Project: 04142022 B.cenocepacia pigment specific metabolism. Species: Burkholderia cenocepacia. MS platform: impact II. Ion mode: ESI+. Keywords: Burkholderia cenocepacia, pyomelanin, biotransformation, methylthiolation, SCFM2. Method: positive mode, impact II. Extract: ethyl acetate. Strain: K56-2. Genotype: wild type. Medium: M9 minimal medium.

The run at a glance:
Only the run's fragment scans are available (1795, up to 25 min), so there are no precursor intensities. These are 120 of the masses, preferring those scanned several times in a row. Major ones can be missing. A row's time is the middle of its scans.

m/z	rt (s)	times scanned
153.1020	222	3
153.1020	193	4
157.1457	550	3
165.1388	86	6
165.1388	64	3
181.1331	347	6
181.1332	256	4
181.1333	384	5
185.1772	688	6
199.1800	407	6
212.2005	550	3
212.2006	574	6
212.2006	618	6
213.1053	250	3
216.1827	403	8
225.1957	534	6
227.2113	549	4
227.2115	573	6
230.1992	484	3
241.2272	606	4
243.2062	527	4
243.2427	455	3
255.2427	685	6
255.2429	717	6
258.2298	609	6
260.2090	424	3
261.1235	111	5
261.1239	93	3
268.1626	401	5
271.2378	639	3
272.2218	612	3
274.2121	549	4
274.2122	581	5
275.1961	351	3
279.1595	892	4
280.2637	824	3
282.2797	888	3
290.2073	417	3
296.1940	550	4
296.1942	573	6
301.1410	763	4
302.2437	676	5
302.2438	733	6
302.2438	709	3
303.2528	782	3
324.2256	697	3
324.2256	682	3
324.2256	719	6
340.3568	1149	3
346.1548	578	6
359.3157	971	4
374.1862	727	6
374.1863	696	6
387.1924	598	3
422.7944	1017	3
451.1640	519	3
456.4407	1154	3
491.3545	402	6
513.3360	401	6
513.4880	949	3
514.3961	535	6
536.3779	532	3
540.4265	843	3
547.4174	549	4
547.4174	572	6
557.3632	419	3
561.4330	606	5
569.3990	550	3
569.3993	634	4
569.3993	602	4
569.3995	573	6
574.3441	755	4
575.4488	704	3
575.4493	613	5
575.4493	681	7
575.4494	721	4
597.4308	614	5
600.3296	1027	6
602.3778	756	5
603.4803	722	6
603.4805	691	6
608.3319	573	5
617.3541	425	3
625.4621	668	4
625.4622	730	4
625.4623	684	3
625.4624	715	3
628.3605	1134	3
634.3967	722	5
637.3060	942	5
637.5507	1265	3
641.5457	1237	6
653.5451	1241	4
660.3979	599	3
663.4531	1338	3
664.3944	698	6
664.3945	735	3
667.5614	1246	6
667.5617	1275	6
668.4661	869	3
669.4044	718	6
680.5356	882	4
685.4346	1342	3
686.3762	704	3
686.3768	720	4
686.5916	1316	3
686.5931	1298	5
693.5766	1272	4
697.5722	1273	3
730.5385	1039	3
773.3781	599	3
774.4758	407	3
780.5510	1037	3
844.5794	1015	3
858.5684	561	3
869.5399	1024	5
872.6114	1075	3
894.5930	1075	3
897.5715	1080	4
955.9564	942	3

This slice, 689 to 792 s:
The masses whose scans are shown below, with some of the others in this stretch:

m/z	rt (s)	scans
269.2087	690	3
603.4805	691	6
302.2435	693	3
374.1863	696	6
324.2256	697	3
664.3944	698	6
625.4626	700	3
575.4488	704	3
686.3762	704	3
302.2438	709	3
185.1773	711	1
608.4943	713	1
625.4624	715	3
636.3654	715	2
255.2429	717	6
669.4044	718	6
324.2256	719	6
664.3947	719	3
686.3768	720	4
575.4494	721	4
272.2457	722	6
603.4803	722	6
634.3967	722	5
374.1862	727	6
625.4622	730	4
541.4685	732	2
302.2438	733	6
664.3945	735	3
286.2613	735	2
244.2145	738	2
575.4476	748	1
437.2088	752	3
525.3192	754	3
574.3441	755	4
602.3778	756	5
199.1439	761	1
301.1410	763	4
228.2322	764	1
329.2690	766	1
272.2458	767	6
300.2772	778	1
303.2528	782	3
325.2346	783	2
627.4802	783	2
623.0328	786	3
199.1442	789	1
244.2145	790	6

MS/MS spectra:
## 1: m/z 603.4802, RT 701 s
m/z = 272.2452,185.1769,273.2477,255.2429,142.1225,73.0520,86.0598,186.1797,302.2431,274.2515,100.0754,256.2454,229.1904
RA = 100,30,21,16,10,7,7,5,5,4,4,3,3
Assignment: Best ion formula, uncertain: C30H63N6O6+.
Possible structures for C15H31N3O3 [2M+H]+ (probability):
  CCCCCCCCCC(=O)NCC(C(C)C)[N+]([O-])=NO (in silico): 0.21
  other: 0.79
Peak assignments:
  86.0598 C4H8NO+
  142.1225 C8H16NO+
  255.2429 C15H31N2O+
  272.2452 C13H30N5O+
  302.2431 C15H32N3O3+

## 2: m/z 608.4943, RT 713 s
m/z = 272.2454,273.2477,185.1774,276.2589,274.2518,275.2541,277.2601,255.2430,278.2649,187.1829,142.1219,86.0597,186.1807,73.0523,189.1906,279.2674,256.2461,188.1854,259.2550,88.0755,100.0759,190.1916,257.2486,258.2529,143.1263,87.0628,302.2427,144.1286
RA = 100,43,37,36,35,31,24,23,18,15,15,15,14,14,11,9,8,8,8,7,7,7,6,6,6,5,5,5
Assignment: Low-mass fragments fit 88.0755 C4H10NO+, 86.0597 C4H8NO+. No confident formula. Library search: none.

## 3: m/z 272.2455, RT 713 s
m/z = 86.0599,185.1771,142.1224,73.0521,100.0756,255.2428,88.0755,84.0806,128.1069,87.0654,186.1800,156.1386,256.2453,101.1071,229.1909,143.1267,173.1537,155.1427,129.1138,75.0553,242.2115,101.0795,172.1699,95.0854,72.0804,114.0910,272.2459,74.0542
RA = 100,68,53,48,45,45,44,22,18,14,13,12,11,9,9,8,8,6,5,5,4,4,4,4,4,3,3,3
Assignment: Low-mass fragments fit 101.1071 C5H13N2+. No confident formula. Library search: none.

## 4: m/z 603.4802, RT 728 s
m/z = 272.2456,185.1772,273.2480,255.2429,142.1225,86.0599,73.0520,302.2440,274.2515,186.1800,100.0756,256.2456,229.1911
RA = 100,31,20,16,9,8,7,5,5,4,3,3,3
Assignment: Best ion formula, uncertain: C30H63N6O6+.
Possible structures for C15H31N3O3 [2M+H]+ (probability):
  CCCCCCCCCC(=O)NCC(C(C)C)[N+]([O-])=NO (in silico): 0.21
  other: 0.79
Peak assignments:
  86.0599 C4H8NO+
  142.1225 C8H16NO+
  255.2429 C15H31N2O+
  302.2440 C15H32N3O3+

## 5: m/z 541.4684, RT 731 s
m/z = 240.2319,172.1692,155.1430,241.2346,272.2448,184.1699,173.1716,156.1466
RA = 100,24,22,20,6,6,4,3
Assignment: Formula candidates: C30H61N4O4+, score 0.31. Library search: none.

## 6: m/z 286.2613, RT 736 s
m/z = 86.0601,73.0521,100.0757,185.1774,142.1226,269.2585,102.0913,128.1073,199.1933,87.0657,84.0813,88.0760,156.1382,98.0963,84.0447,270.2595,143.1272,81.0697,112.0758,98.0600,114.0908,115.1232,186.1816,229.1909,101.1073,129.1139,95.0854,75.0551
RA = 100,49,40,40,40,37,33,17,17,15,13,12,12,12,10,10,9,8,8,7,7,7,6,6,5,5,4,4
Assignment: Low-mass fragments fit 115.1232 C6H15N2+, 101.1073 C5H13N2+, 86.0601 C4H8NO+, 84.0813 C5H10N+, 84.0447 C4H6NO+, 81.0697 C6H9+. No confident formula. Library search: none.

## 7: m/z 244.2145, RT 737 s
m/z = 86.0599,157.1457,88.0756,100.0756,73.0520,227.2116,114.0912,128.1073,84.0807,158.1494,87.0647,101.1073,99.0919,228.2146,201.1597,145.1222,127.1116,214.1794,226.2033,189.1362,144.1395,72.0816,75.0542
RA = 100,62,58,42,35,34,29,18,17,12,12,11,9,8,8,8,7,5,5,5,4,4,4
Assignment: Low-mass fragments fit 101.1073 C5H13N2+, 99.0919 C5H11N2+. Formula candidates: C11H26N5O+, score 0.19. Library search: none.

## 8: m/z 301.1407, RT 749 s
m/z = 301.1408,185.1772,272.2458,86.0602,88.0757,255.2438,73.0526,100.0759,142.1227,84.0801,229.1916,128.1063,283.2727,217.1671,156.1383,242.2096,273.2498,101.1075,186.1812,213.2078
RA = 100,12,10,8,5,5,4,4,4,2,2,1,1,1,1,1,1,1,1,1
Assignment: Low-mass fragments fit 101.1075 C5H13N2+, 88.0757 C4H10NO+, 86.0602 C4H8NO+, 84.0801 C5H10N+. Commonly read as 84.0801 (lysine or pipecolate immonium), though other structures fit. No confident formula. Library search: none.

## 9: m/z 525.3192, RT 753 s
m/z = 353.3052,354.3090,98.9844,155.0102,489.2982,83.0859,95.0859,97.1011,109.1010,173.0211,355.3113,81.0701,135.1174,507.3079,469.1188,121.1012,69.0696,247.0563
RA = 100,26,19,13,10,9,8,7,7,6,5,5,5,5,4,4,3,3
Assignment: C25H50O9P+; most likely C25H49O9P as [M+H]+. No structure assigned. Likely class: Glycerophospholipids.
Peak assignments:
  81.0701 C6H9+
  83.0859 C6H11+
  95.0859 C7H11+
  97.1011 C7H13+
  98.9844 H4O4P+
  109.1010 C8H13+
  121.1012 C9H13+
  135.1174 C10H15+
  155.0102 C3H8O5P+
  173.0211 C3H10O6P+
  353.3052 C22H41O3+
  489.2982 C25H46O7P+
  507.3079 C25H48O8P+

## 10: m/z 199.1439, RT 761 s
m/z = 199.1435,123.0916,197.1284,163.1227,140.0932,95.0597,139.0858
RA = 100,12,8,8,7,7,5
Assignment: Best ion formula, uncertain: C10H19N2O2+.
Peak assignments:
  95.0597 C5H7N2+
  123.0916 C7H11N2+
  139.0858 C7H11N2O+
  163.1227 C10H15N2+
  199.1435 C10H19N2O2+ (precursor)

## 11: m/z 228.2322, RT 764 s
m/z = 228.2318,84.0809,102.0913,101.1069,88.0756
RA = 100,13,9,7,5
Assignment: C14H30NO+; most likely C14H29NO as [M+H]+. No structure assigned.
Possible structures for C14H29NO [M+H]+ (probability):
  Tetradecanamide, CCCCCCCCCCCCCC(N)=O: 0.34
  other: 0.66
Peak assignments:
  84.0809 C5H10N+
  88.0756 C4H10NO+
  102.0913 C5H12NO+
  228.2318 C14H30NO+ (precursor)

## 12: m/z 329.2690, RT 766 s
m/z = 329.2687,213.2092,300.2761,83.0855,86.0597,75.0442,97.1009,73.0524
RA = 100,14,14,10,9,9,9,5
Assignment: Composition C19H37O4+; not identified further. A better scan would help confirm this.

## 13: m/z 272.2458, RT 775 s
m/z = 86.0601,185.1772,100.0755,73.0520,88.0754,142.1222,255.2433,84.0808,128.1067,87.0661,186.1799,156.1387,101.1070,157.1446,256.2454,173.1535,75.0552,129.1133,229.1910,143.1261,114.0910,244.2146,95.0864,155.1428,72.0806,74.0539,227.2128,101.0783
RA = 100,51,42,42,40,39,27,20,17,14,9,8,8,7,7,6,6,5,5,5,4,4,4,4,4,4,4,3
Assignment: Low-mass fragments fit 101.1070 C5H13N2+, 75.0552 C2H7N2O+. No confident formula. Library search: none.

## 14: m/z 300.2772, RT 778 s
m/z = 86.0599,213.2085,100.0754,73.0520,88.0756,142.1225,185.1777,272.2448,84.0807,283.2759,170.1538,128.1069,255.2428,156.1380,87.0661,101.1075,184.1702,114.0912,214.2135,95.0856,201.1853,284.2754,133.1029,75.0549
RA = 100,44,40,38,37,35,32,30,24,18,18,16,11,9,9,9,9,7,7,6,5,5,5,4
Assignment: Losses from the precursor: C2H4 to 272.2448. Low-mass fragments fit 101.1075 C5H13N2+, 95.0856 C7H11+, 88.0756 C4H10NO+, 86.0599 C4H8NO+, 84.0807 C5H10N+. Commonly read as 84.0807 (lysine or pipecolate immonium), though other structures fit. No confident formula. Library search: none.

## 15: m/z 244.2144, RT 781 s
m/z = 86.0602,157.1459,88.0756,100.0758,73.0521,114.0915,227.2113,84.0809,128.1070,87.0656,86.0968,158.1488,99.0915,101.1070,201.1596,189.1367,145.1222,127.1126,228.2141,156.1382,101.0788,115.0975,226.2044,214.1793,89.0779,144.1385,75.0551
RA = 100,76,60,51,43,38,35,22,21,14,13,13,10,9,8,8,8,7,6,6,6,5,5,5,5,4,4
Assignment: Low-mass fragments fit 101.1070 C5H13N2+, 99.0915 C5H11N2+. Formula candidates: C11H26N5O+, score 0.18. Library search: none.

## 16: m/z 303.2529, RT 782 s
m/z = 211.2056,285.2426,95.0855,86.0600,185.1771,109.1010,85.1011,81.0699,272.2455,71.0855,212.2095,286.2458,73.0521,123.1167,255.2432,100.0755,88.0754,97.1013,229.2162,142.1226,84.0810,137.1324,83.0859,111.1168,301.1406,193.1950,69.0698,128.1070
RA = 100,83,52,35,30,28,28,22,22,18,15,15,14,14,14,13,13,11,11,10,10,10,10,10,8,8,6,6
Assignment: A weak lead: MG 14:0, C17H34O4, [M+H]+.
Peak assignments:
  69.0698 C5H9+
  71.0855 C5H11+
  81.0699 C6H9+
  83.0859 C6H11+
  85.1011 C6H13+
  95.0855 C7H11+
  97.1013 C7H13+
  109.1010 C8H13+
  111.1168 C8H15+
  123.1167 C9H15+
  137.1324 C10H17+
  193.1950 C14H25+
  211.2056 C14H27O+
  229.2162 C14H29O2+
  285.2426 C17H33O3+

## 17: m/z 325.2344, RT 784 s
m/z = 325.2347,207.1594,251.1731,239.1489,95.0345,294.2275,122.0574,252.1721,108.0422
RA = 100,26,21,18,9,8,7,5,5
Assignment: Comes out with scan 16, and the two masses fit one molecule, C17H34O4, as [M+H]+ there and [M+Na]+ here. So this ion is probably C17H34NaO4+.

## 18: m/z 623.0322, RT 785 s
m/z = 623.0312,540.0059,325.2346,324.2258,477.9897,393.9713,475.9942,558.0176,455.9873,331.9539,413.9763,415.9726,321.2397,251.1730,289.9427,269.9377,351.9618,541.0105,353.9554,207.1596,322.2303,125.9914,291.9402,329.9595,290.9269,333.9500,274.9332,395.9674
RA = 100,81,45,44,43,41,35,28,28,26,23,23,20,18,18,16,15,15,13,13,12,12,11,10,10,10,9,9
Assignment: No confident formula. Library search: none.

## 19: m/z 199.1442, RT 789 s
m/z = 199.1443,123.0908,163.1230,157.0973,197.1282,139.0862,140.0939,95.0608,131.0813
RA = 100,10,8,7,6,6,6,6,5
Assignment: C10H19N2O2+; most likely C10H18N2O2 as [M+H]+. No structure assigned.
Possible structures for C10H18N2O2 [M+H]+ (probability):
  Cc1c(C(C)C)n(O)c(C(C)C)[n+]1[O-]: 0.07
  CC1CC(=NO)C(C(C)C)CC1=NO: 0.04
  other: 0.89
Peak assignments:
  95.0608 C5H7N2+
  123.0908 C7H11N2+
  131.0813 C5H11N2O2+
  139.0862 C7H11N2O+
  157.0973 C7H13N2O2+
  163.1230 C10H15N2+
  199.1443 C10H19N2O2+ (precursor)

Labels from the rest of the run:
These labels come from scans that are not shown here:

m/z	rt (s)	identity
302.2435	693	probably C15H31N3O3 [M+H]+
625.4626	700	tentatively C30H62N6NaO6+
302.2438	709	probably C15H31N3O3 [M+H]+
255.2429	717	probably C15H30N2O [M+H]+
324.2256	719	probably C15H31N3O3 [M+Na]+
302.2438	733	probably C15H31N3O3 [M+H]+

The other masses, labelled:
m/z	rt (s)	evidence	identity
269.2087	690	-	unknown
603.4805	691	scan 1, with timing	probably [2M+H]+ of the molecule that gives 302.2435 (C15H31N3O3)
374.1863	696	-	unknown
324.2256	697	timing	probably [M+Na]+ of the molecule that gives 302.2435 (C15H31N3O3)
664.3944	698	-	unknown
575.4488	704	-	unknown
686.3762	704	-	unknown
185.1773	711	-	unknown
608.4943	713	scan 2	unknown
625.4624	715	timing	probably [2M+Na]+ of the molecule that gives 324.2256 (C15H31N3O3)
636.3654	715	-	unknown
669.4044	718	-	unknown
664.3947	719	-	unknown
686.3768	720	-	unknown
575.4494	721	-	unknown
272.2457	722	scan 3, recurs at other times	unknown (perhaps background, or a peak's tail)
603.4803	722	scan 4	tentatively C30H63N6O6+
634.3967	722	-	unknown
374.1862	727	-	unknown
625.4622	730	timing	probably [2M+Na]+ of the molecule that gives 302.2438 (C15H31N3O3)
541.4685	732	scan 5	unknown
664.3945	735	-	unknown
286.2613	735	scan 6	unknown
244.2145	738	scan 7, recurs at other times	unknown (perhaps background, or a peak's tail)
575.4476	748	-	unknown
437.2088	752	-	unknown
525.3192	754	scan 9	probably C25H49O9P [M+H]+
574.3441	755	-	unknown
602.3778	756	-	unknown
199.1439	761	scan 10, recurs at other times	tentatively C10H19N2O2+ (perhaps background, or a peak's tail)
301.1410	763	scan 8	unknown
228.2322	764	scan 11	probably C14H29NO [M+H]+
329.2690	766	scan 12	probably C19H37O4+
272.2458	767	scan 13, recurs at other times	unknown (perhaps background, or a peak's tail)
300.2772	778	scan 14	unknown
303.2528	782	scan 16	tentatively MG 14:0, C17H34O4 [M+H]+
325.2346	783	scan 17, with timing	probably [M+Na]+ of the molecule that gives 303.2528 (tentatively MG 14:0)
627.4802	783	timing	probably [2M+Na]+ of the molecule that gives 303.2528 (tentatively MG 14:0)
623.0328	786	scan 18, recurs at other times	unknown (perhaps background, or a peak's tail)
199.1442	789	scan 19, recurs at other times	probably C10H18N2O2 [M+H]+ (perhaps background, or a peak's tail)
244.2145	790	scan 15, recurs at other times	unknown (perhaps background, or a peak's tail)

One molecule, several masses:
- At 693 s, 3 masses probably come from one molecule, C15H31N3O3: 302.2435 [M+H]+, 324.2256 [M+Na]+ and 603.4805 [2M+H]+.
- At 719 s, 2 masses probably come from one molecule, C15H31N3O3: 324.2256 [M+Na]+ and 625.4624 [2M+Na]+.
- At 733 s, 2 masses probably come from one molecule, C15H31N3O3: 302.2438 [M+H]+ and 625.4622 [2M+Na]+.
- At 782 s, 3 masses probably come from one molecule, tentatively MG 14:0 (C17H34O4): 303.2528 [M+H]+, 325.2346 [M+Na]+ and 627.4802 [2M+Na]+.